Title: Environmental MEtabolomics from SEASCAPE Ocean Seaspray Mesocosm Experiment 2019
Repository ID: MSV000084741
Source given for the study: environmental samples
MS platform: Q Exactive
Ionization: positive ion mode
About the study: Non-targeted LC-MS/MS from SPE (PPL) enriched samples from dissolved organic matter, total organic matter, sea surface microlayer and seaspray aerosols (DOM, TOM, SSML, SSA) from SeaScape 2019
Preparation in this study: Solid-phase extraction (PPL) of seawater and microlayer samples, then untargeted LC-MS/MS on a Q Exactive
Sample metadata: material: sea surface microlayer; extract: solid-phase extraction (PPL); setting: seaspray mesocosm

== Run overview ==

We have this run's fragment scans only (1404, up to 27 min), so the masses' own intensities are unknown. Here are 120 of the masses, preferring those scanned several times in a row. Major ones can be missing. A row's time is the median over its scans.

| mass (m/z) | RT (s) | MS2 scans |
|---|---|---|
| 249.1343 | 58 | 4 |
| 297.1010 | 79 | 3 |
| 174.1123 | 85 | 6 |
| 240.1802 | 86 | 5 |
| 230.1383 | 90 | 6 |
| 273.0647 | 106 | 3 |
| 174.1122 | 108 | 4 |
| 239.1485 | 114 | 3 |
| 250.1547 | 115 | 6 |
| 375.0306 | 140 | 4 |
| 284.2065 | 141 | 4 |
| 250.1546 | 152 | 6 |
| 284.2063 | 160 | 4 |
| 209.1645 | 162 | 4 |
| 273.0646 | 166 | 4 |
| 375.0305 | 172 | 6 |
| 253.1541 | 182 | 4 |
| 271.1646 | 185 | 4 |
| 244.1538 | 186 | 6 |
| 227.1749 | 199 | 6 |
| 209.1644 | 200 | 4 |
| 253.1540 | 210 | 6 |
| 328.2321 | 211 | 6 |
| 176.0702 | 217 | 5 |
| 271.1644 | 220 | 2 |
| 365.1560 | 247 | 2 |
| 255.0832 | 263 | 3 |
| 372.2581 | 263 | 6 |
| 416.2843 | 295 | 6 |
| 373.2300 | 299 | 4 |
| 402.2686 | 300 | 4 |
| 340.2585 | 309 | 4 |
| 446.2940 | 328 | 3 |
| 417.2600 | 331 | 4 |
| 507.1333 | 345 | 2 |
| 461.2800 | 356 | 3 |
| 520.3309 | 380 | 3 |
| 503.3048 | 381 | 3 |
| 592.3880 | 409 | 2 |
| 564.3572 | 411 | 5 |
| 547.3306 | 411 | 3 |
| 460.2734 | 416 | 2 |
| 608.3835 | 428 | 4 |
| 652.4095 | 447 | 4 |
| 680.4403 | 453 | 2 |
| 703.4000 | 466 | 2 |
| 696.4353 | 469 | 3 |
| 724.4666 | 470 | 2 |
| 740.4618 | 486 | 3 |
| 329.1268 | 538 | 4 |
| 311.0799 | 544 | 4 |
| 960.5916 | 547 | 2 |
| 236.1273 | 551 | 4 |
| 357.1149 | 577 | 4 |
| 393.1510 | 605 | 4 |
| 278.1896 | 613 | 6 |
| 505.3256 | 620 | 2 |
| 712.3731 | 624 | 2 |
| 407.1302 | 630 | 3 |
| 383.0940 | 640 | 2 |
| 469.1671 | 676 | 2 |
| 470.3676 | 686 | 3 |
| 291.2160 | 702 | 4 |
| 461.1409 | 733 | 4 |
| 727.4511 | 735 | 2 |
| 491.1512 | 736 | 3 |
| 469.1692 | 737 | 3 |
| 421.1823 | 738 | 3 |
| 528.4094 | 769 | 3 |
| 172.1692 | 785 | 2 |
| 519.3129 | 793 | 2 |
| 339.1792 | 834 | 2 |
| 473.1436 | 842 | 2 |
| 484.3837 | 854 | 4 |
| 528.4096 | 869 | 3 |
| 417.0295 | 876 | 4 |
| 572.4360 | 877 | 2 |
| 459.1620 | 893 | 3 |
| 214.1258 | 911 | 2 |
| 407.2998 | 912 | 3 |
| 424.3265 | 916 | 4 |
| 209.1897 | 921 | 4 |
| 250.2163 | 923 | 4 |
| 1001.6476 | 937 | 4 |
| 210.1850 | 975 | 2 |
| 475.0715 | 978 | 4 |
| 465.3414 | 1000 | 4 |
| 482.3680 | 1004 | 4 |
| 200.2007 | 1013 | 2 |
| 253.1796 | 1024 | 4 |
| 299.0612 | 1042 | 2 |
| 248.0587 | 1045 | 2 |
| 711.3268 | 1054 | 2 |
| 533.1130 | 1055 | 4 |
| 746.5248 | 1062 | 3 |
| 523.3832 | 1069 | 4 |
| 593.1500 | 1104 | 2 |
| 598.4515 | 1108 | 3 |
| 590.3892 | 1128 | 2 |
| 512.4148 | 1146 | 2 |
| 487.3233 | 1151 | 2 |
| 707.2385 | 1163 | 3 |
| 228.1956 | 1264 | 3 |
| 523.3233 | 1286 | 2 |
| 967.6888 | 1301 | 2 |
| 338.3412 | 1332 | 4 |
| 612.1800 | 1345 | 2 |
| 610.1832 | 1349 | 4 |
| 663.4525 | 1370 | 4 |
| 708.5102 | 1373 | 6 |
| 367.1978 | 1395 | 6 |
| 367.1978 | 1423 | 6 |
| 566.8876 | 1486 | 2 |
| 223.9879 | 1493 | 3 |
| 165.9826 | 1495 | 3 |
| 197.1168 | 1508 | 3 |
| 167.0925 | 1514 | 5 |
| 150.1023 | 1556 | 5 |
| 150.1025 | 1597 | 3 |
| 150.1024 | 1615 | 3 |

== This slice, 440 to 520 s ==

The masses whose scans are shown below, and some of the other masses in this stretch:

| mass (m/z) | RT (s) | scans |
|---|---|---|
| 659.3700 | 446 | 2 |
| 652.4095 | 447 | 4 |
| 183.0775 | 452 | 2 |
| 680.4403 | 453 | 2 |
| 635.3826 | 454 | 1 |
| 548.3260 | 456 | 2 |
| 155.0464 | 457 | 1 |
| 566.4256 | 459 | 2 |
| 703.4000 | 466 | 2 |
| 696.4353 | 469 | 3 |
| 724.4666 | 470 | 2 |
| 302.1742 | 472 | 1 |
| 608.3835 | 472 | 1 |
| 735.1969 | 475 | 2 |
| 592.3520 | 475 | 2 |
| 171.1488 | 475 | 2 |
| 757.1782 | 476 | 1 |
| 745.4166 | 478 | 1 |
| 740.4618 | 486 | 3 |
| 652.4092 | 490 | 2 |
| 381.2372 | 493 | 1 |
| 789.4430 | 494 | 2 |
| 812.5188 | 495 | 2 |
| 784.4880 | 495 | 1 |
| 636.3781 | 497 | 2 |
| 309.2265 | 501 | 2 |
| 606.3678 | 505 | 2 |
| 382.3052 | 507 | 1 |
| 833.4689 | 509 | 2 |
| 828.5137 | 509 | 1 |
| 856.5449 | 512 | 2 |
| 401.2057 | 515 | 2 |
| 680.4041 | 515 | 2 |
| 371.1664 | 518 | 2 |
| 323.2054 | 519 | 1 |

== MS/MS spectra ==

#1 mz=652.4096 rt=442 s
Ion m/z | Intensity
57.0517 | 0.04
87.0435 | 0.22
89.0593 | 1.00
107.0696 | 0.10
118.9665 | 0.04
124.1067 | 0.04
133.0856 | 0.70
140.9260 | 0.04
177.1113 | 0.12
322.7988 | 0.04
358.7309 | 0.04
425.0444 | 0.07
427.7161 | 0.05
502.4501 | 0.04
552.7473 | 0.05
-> Likely HO-PEG14-OH, OCCOCCOCCOCCOCCOCCOCCOCCOCCOCCOCCOCCOCCOCCO (C28H58O15, [M+NH4]+). (p = 0.84). Likely class: Organooxygen compounds.
Annotated peaks: 87.0435: C4H7O2+; 89.0593: C4H9O2+; 107.0696: C4H11O3+; 133.0856: C6H13O3+; 177.1113: C8H17O4+
Chance of each structure for C28H58O15 [M+NH4]+: HO-PEG14-OH, OCCOCCOCCOCCOCCOCCOCCOCCOCCOCCOCCOCCOCCOCCO 0.84; none of these 0.16

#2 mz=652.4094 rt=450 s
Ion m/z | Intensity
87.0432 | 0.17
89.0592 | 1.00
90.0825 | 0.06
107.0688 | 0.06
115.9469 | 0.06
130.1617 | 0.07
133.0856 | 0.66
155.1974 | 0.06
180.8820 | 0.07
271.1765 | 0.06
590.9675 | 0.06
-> Likely HO-PEG14-OH, OCCOCCOCCOCCOCCOCCOCCOCCOCCOCCOCCOCCOCCOCCO (C28H58O15, [M+NH4]+). (p = 0.84). Likely class: Organooxygen compounds.
Annotated peaks: 87.0432: C4H7O2+; 89.0592: C4H9O2+; 133.0856: C6H13O3+
Chance of each structure for C28H58O15 [M+NH4]+: HO-PEG14-OH, OCCOCCOCCOCCOCCOCCOCCOCCOCCOCCOCCOCCOCCOCCO 0.84; none of these 0.16

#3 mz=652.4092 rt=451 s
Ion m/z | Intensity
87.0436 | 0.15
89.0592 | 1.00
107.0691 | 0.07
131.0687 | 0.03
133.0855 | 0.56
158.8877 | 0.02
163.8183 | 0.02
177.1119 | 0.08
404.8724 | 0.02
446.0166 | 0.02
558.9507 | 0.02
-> Likely HO-PEG14-OH, OCCOCCOCCOCCOCCOCCOCCOCCOCCOCCOCCOCCOCCOCCO (C28H58O15, [M+NH4]+). (p = 0.86). Likely class: Organooxygen compounds.
Annotated peaks: 87.0436: C4H7O2+; 89.0592: C4H9O2+; 107.0691: C4H11O3+; 133.0855: C6H13O3+; 177.1119: C8H17O4+
Chance of each structure for C28H58O15 [M+NH4]+: HO-PEG14-OH, OCCOCCOCCOCCOCCOCCOCCOCCOCCOCCOCCOCCOCCOCCO 0.86; none of these 0.14

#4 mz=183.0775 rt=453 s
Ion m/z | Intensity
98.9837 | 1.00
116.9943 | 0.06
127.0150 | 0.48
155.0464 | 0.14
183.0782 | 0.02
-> Best structure, with high confidence: Triethyl phosphate, CCOP(=O)(OCC)OCC (C6H15O4P, [M+H]+). (p = 0.98). Likely class: Organic phosphoric acids and derivatives.
Annotated peaks: 98.9837: H4O4P+; 127.0150: C2H8O4P+; 155.0464: C4H12O4P+; 183.0782: C6H16O4P+ (precursor)
Chance of each structure for C6H15O4P [M+H]+: Triethyl phosphate, CCOP(=O)(OCC)OCC 0.98; none of these 0.02

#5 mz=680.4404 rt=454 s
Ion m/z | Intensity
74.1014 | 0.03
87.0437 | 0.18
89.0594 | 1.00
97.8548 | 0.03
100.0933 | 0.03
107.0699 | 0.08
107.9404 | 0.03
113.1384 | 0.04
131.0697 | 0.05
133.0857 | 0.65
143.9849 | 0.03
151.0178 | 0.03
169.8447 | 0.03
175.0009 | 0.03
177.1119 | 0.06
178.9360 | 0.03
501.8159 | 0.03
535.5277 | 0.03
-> Tentatively OCCOCCOCCOCCOCCOCCOCCCCOCCOCCOCCOCCOCCOCCOCCO or a related isomer (C30H62O15, [M+NH4]+). (p = 0.52). Likely class: Organooxygen compounds.
Annotated peaks: 87.0437: C4H7O2+; 89.0594: C4H9O2+; 107.0699: C4H11O3+; 131.0697: C6H11O3+; 133.0857: C6H13O3+; 177.1119: C8H17O4+

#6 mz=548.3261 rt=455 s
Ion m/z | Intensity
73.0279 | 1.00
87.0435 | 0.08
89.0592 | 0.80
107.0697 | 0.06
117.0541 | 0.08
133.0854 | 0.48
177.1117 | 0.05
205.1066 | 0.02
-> Likely formula C23H46O13 ([M+NH4]+, ion C23H50NO13+). (p = 0.88). Likely class: Carboxylic acids and derivatives.
Annotated peaks: 73.0279: C3H5O2+; 87.0435: C4H7O2+; 89.0592: C4H9O2+; 107.0697: C4H11O3+; 117.0541: C5H9O3+; 133.0854: C6H13O3+; 177.1117: C8H17O4+
Chance of each structure for C23H46O13 [M+NH4]+: O=COCCOCCOCCOCCOCCOCCOCCOCCOCCOCCOCCO (in silico) 0.20; none of these 0.80

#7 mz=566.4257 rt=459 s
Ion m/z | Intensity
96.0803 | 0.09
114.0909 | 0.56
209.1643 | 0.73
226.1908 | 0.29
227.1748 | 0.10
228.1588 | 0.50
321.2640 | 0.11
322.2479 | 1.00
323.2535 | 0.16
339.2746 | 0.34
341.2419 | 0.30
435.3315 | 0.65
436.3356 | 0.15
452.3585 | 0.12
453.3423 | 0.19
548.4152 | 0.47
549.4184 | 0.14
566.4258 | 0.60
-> Best ion formula, uncertain: C30H56N5O5+. (p = 0.64).
Annotated peaks: 96.0803: C6H10N+; 114.0909: C6H12NO+; 209.1643: C12H21N2O+; 226.1908: C12H24N3O+; 227.1748: C12H23N2O2+; 228.1588: C12H22NO3+; 322.2479: C18H32N3O2+; 339.2746: C18H35N4O2+; 341.2419: C18H33N2O4+; 435.3315: C24H43N4O3+; 452.3585: C24H46N5O3+; 453.3423: C24H45N4O4+; 548.4152: C30H54N5O4+; 566.4258: C30H56N5O5+ (precursor)
Chance of each structure for C30H55N5O5 [M+H]+: O=C1CCCCCNC(=O)CCCCCNC(=O)CCCCCNC(=O)CCCCCNC(=O)CCCCCN1 0.11; N#CCCCCCNC(=O)CCCCCNC(=O)CCCCCNC(=O)CCCCCNC(=O)CCCCCO (in silico) 0.07; none of these 0.82

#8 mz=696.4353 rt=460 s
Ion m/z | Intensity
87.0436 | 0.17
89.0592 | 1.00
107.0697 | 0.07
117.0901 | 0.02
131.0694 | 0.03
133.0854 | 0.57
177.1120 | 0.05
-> Likely HO-PEG15-OH, OCCOCCOCCOCCOCCOCCOCCOCCOCCOCCOCCOCCOCCOCCOCCO (C30H62O16, [M+NH4]+). (p = 0.89). Likely class: Organooxygen compounds.
Annotated peaks: 87.0436: C4H7O2+; 89.0592: C4H9O2+; 107.0697: C4H11O3+; 133.0854: C6H13O3+; 177.1120: C8H17O4+
Chance of each structure for C30H62O16 [M+NH4]+: HO-PEG15-OH, OCCOCCOCCOCCOCCOCCOCCOCCOCCOCCOCCOCCOCCOCCOCCO 0.89; none of these 0.11

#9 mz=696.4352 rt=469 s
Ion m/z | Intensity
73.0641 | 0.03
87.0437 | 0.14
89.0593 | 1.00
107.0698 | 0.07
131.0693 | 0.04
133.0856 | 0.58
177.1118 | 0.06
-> Likely HO-PEG15-OH, OCCOCCOCCOCCOCCOCCOCCOCCOCCOCCOCCOCCOCCOCCOCCO (C30H62O16, [M+NH4]+). (p = 0.89). Likely class: Organooxygen compounds.
Annotated peaks: 87.0437: C4H7O2+; 89.0593: C4H9O2+; 107.0698: C4H11O3+; 131.0693: C6H11O3+; 133.0856: C6H13O3+; 177.1118: C8H17O4+
Chance of each structure for C30H62O16 [M+NH4]+: HO-PEG15-OH, OCCOCCOCCOCCOCCOCCOCCOCCOCCOCCOCCOCCOCCOCCOCCO 0.89; none of these 0.11

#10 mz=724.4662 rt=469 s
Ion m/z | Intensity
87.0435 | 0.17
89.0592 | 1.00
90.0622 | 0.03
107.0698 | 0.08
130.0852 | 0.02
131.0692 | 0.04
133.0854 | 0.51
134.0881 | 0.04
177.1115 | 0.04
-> Best ion formula, uncertain: C32H70NO16+. (p = 0.59).
Annotated peaks: 87.0435: C4H7O2+; 89.0592: C4H9O2+; 107.0698: C4H11O3+; 133.0854: C6H13O3+; 177.1115: C8H17O4+
Chance of each structure for C32H66O16 [M+NH4]+: OCCOCCOCCOCCOCCOCCOCCOCCCCOCCOCCOCCOCCOCCOCCOCCO (in silico) 0.11; CCOCCOCCOCCOCCOCCOCCOCCOCCOCCOCCOCCOCCOCCOCCOCCO 0.04; none of these 0.85

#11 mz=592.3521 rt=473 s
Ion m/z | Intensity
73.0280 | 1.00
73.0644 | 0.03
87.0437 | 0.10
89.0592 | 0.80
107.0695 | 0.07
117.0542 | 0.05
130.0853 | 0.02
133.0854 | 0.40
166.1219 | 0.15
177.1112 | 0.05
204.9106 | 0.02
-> Likely formula C25H50O14 ([M+NH4]+, ion C25H54NO14+). (p = 0.97). Likely class: Carboxylic acids and derivatives.
Annotated peaks: 73.0280: C3H5O2+; 87.0437: C4H7O2+; 89.0592: C4H9O2+; 107.0695: C4H11O3+; 117.0542: C5H9O3+; 133.0854: C6H13O3+; 166.1219: C10H16NO+; 177.1112: C8H17O4+
Chance of each structure for C25H50O14 [M+NH4]+: O=COCCOCCOCCOCCOCCOCCOCCOCCOCCOCCOCCOCCO (in silico) 0.19; COC(=O)COCCOCCOCCOCCOCCOCCOCCOCCOCCOCCOCCO 0.05; O=C(O)CCOCCOCCOCCOCCOCCOCCOCCOCCOCCOCCOCCO 0.04; none of these 0.72

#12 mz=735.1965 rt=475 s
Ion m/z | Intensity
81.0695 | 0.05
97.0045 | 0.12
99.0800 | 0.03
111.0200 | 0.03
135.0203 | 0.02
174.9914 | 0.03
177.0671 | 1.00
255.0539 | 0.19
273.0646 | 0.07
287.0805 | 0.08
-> Candidate ion formulas, none certain: C27H41N2NaO18P+, score 0.10. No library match.

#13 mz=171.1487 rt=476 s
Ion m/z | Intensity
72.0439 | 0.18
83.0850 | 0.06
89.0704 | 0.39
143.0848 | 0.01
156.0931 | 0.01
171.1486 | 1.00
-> Likely formula C9H18N2O ([M+H]+, ion C9H19N2O+). (p = 0.90).
Annotated peaks: 72.0439: C3H6NO+; 83.0850: C6H11+; 89.0704: C3H9N2O+; 171.1486: C9H19N2O+ (precursor)
Chance of each structure for C9H18N2O [M+H]+: 3-Cyclohexyl-1,1-dimethylurea, CN(C)C(=O)NC1CCCCC1 0.28; none of these 0.72

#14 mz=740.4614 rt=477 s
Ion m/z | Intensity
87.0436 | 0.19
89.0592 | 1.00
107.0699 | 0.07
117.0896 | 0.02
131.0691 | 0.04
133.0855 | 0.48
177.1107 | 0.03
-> Likely HO-PEG16-OH, OCCOCCOCCOCCOCCOCCOCCOCCOCCOCCOCCOCCOCCOCCOCCOCCO (C32H66O17, [M+NH4]+). (p = 0.84).
Annotated peaks: 87.0436: C4H7O2+; 89.0592: C4H9O2+; 107.0699: C4H11O3+; 133.0855: C6H13O3+
Chance of each structure for C32H66O17 [M+NH4]+: HO-PEG16-OH, OCCOCCOCCOCCOCCOCCOCCOCCOCCOCCOCCOCCOCCOCCOCCOCCO 0.84; none of these 0.16

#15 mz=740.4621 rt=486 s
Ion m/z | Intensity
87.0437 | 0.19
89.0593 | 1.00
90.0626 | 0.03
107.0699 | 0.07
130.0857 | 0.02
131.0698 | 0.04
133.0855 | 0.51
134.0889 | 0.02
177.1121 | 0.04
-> Likely HO-PEG16-OH, OCCOCCOCCOCCOCCOCCOCCOCCOCCOCCOCCOCCOCCOCCOCCOCCO (C32H66O17, [M+NH4]+). (p = 0.84). Likely class: Organooxygen compounds.
Annotated peaks: 87.0437: C4H7O2+; 89.0593: C4H9O2+; 107.0699: C4H11O3+; 133.0855: C6H13O3+
Chance of each structure for C32H66O17 [M+NH4]+: HO-PEG16-OH, OCCOCCOCCOCCOCCOCCOCCOCCOCCOCCOCCOCCOCCOCCOCCOCCO 0.84; none of these 0.16

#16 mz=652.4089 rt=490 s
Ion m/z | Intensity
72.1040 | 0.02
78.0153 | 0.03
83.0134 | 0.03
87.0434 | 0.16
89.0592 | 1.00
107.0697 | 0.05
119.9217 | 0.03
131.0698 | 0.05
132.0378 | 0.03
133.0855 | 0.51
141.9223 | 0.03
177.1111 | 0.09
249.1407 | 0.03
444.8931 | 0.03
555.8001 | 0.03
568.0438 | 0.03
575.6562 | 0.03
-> Likely HO-PEG14-OH, OCCOCCOCCOCCOCCOCCOCCOCCOCCOCCOCCOCCOCCOCCO (C28H58O15, [M+NH4]+). (p = 0.85). Likely class: Organooxygen compounds.
Annotated peaks: 87.0434: C4H7O2+; 89.0592: C4H9O2+; 107.0697: C4H11O3+; 131.0698: C6H11O3+; 133.0855: C6H13O3+; 177.1111: C8H17O4+
Chance of each structure for C28H58O15 [M+NH4]+: HO-PEG14-OH, OCCOCCOCCOCCOCCOCCOCCOCCOCCOCCOCCOCCOCCOCCO 0.85; none of these 0.15

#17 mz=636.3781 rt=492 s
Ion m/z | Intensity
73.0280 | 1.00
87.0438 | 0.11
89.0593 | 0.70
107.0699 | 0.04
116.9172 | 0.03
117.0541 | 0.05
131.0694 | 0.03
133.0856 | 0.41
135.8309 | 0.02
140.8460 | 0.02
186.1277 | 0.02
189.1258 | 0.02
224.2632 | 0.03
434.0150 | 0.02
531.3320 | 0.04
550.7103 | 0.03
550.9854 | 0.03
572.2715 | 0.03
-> Likely formula C27H54O15 ([M+NH4]+, ion C27H58NO15+). (p = 0.96). Likely class: Carboxylic acids and derivatives.
Annotated peaks: 73.0280: C3H5O2+; 87.0438: C4H7O2+; 89.0593: C4H9O2+; 117.0541: C5H9O3+; 133.0856: C6H13O3+
Chance of each structure for C27H54O15 [M+NH4]+: O=C(O)CCOCCOCCOCCOCCOCCOCCOCCOCCOCCOCCOCCOCCO 0.16; O=COCCOCCOCCOCCOCCOCCOCCOCCOCCOCCOCCOCCOCCO (in silico) 0.11; COC(=O)COCCOCCOCCOCCOCCOCCOCCOCCOCCOCCOCCOCCO 0.07; none of these 0.66

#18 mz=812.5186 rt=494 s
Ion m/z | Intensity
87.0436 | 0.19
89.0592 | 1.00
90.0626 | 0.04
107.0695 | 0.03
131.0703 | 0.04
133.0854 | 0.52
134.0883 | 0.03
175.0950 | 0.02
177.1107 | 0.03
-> Likely formula C36H74O18 ([M+NH4]+, ion C36H78NO18+). (p = 0.89). Likely class: Organooxygen compounds.
Annotated peaks: 87.0436: C4H7O2+; 89.0592: C4H9O2+; 131.0703: C6H11O3+; 133.0854: C6H13O3+

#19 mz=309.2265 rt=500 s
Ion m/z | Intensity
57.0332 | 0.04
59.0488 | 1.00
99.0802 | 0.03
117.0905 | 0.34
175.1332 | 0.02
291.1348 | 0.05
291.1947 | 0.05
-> Likely formula C15H32O6 ([M+H]+, ion C15H33O6+). (p = 0.98). Likely class: Organooxygen compounds.
Annotated peaks: 57.0332: C3H5O+; 59.0488: C3H7O+; 117.0905: C6H13O2+
Chance of each structure for C15H32O6 [M+H]+: PPG (5), CC(O)COC(C)COC(C)COC(C)COC(C)CO 0.28; CC(O)COCC(C)OC(C)COCC(C)OC(C)CO 0.08; CC(O)COC(C)COCC(C)OCC(C)OCC(C)O 0.04; OCCCOCCCOCCCOCCCOCCCO 0.03; none of these 0.57

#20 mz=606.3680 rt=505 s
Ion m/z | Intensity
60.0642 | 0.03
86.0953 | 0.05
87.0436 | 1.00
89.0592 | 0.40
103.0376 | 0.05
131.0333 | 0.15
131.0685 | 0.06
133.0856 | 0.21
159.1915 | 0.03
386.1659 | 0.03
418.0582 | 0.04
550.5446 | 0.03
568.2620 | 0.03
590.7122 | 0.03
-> Likely formula C26H52O14 ([M+NH4]+, ion C26H56NO14+). (p = 0.97). Likely class: Carboxylic acids and derivatives.
Annotated peaks: 87.0436: C4H7O2+; 89.0592: C4H9O2+; 131.0333: C5H7O4+; 133.0856: C6H13O3+
Chance of each structure for C26H52O14 [M+NH4]+: CC(=O)OCCOCCOCCOCCOCCOCCOCCOCCOCCOCCOCCOCCO (in silico) 0.23; none of these 0.77

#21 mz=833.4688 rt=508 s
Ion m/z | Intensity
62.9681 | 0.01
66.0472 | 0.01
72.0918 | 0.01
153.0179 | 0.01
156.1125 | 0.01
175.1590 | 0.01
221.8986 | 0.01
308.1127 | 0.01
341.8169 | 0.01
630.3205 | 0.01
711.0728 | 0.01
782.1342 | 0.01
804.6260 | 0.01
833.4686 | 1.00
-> Best ion formula, uncertain: C36H74NaO19+. Another ion of the same compound would help confirm this.

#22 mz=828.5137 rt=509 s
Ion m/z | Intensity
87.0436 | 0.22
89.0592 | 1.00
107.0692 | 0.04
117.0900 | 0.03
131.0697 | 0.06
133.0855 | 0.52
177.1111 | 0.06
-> [M+NH4]+ of C36H74O19; best candidate, uncertain: OCCOCCOCCOCCOCCOCCOCCOCCOCCOCCOCCOCCOCCOCCOCCOCCOCCOCCO. (p = 0.70). Likely class: Organooxygen compounds.
Annotated peaks: 87.0436: C4H7O2+; 89.0592: C4H9O2+; 131.0697: C6H11O3+; 133.0855: C6H13O3+; 177.1111: C8H17O4+
Chance of each structure for C36H74O19 [M+NH4]+: OCCOCCOCCOCCOCCOCCOCCOCCOCCOCCOCCOCCOCCOCCOCCOCCOCCOCCO 0.70; none of these 0.30

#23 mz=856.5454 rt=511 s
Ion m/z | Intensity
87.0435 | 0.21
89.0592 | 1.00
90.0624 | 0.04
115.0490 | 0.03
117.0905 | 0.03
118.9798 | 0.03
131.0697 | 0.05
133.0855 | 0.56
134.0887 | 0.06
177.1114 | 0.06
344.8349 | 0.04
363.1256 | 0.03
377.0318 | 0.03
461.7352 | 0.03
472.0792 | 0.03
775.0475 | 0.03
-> Best ion formula, uncertain: C38H82NO19+. (p = 0.66). Likely class: Organooxygen compounds.
Annotated peaks: 87.0435: C4H7O2+; 89.0592: C4H9O2+; 131.0697: C6H11O3+; 133.0855: C6H13O3+; 177.1114: C8H17O4+
Chance of each structure for C38H78O19 [M+NH4]+: CCC(CO)(COCCOCCOCCOCCOCCOCCOCCOCCO)COCCOCCOCCOCCOCCOCCOCCOCCO (in silico) 0.08; OCCOCCOCCOCCOCCOCCOCCOCCOCCCCOCCOCCOCCOCCOCCOCCOCCOCCOCCO 0.04; none of these 0.88

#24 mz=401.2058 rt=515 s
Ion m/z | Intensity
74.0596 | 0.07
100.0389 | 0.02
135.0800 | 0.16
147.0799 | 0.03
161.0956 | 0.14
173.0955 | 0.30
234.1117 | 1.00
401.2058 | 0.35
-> Likely formula C22H28N2O5 ([M+H]+, ion C22H29N2O5+). (p = 0.88).
Annotated peaks: 74.0596: C3H8NO+; 135.0800: C9H11O+; 161.0956: C11H13O+; 173.0955: C12H13O+; 234.1117: C13H16NO3+; 401.2058: C22H29N2O5+ (precursor)
Chance of each structure for C22H28N2O5 [M+H]+: CC(Cc1ccc(OCC2CNC(=O)O2)cc1)NCC(O)COc1ccccc1 (in silico) 0.20; none of these 0.80

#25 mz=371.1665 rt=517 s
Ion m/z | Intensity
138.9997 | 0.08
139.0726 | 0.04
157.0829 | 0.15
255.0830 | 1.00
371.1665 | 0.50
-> Likely formula C16H28O8 ([M+Na]+, ion C16H28NaO8+). (p = 0.98).
Annotated peaks: 138.9997: C4H4NaO4+; 139.0726: C6H12NaO2+; 157.0829: C6H14NaO3+; 255.0830: C10H16NaO6+; 371.1665: C16H28NaO8+ (precursor)
Chance of each structure for C16H28O8 [M+Na]+: CCC(CO)(CO)COC(=O)C=CC(=O)OCC(CC)(CO)CO (in silico) 0.09; bis(2,6-dihydroxyhexyl) but-2-enedioate, O=C(C=CC(=O)OCC(O)CCCCO)OCC(O)CCCCO 0.08; bis(1,3-dimethoxy-2-methylpropan-2-yl) (Z)-but-2-enedioate, COCC(C)(COC)OC(=O)C=CC(=O)OC(C)(COC)COC 0.03; none of these 0.80

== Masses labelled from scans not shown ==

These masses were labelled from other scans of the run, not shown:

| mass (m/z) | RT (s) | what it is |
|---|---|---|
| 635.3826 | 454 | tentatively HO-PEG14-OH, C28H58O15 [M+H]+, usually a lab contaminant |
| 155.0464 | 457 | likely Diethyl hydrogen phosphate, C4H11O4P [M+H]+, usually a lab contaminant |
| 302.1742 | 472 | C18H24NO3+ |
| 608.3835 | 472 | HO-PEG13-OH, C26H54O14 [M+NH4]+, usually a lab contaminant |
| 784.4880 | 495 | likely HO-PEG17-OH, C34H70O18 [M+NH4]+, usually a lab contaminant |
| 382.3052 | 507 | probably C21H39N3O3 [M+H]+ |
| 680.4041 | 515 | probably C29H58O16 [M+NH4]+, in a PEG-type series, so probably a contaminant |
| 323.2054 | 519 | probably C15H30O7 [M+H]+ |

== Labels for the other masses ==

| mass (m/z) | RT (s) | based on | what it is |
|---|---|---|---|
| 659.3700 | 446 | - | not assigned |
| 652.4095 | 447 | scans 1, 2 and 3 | likely HO-PEG14-OH, C28H58O15 [M+NH4]+, usually a lab contaminant |
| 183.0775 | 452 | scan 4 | Triethyl phosphate, C6H15O4P [M+H]+, usually a lab contaminant |
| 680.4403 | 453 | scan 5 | tentatively OCCOCCOCCOCCOCCOCCOCCCCOCCOCCOCCOCCOCCOCCOCCO or an isomer, C30H62O15 [M+NH4]+, usually a lab contaminant |
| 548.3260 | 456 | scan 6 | probably C23H46O13 [M+NH4]+, in a PEG-type series, so probably a contaminant |
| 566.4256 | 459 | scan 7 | tentatively C30H56N5O5+ |
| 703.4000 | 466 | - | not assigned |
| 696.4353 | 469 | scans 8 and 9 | likely HO-PEG15-OH, C30H62O16 [M+NH4]+, usually a lab contaminant |
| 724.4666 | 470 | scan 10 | tentatively C32H70NO16+ |
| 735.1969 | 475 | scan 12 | not assigned |
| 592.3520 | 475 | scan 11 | probably C25H50O14 [M+NH4]+, in a PEG-type series, so probably a contaminant |
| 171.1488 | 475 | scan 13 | probably C9H18N2O [M+H]+ |
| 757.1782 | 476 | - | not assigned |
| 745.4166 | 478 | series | likely an ethoxylated polymer, one of a series with steps of C2H4O |
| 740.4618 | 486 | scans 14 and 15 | likely HO-PEG16-OH, C32H66O17 [M+NH4]+, usually a lab contaminant |
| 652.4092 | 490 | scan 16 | likely HO-PEG14-OH, C28H58O15 [M+NH4]+, usually a lab contaminant |
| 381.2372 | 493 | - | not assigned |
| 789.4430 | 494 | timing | probably [M+Na]+ of the molecule that gives 784.4880 (likely HO-PEG17-OH), usually a lab contaminant |
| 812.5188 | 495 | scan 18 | probably C36H74O18 [M+NH4]+ |
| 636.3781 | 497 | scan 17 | probably C27H54O15 [M+NH4]+, in a PEG-type series, so probably a contaminant |
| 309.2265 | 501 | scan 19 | probably C15H32O6 [M+H]+ |
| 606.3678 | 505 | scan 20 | probably C26H52O14 [M+NH4]+ |
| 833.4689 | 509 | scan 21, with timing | probably [M+Na]+ of the molecule that gives 828.5137 (C36H74O19), usually a lab contaminant |
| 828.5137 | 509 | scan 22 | tentatively OCCOCCOCCOCCOCCOCCOCCOCCOCCOCCOCCOCCOCCOCCOCCOCCOCCOCCO, C36H74O19 [M+NH4]+, usually a lab contaminant |
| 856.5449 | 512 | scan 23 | tentatively C38H82NO19+ |
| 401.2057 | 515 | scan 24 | probably C22H28N2O5 [M+H]+ |
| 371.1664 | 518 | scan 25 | probably C16H28O8 [M+Na]+ |

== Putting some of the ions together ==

- At 495 s, 2 masses probably come from one molecule, likely HO-PEG17-OH (C34H70O18), usually a lab contaminant: 784.4880 [M+NH4]+ and 789.4430 [M+Na]+.
- At 509 s, 2 masses probably come from one molecule, tentatively OCCOCCOCCOCCOCCOCCOCCOCCOCCOCCOCCOCCOCCOCCOCCOCCOCCOCCO (C36H74O19), usually a lab contaminant: 828.5137 [M+NH4]+ and 833.4689 [M+Na]+.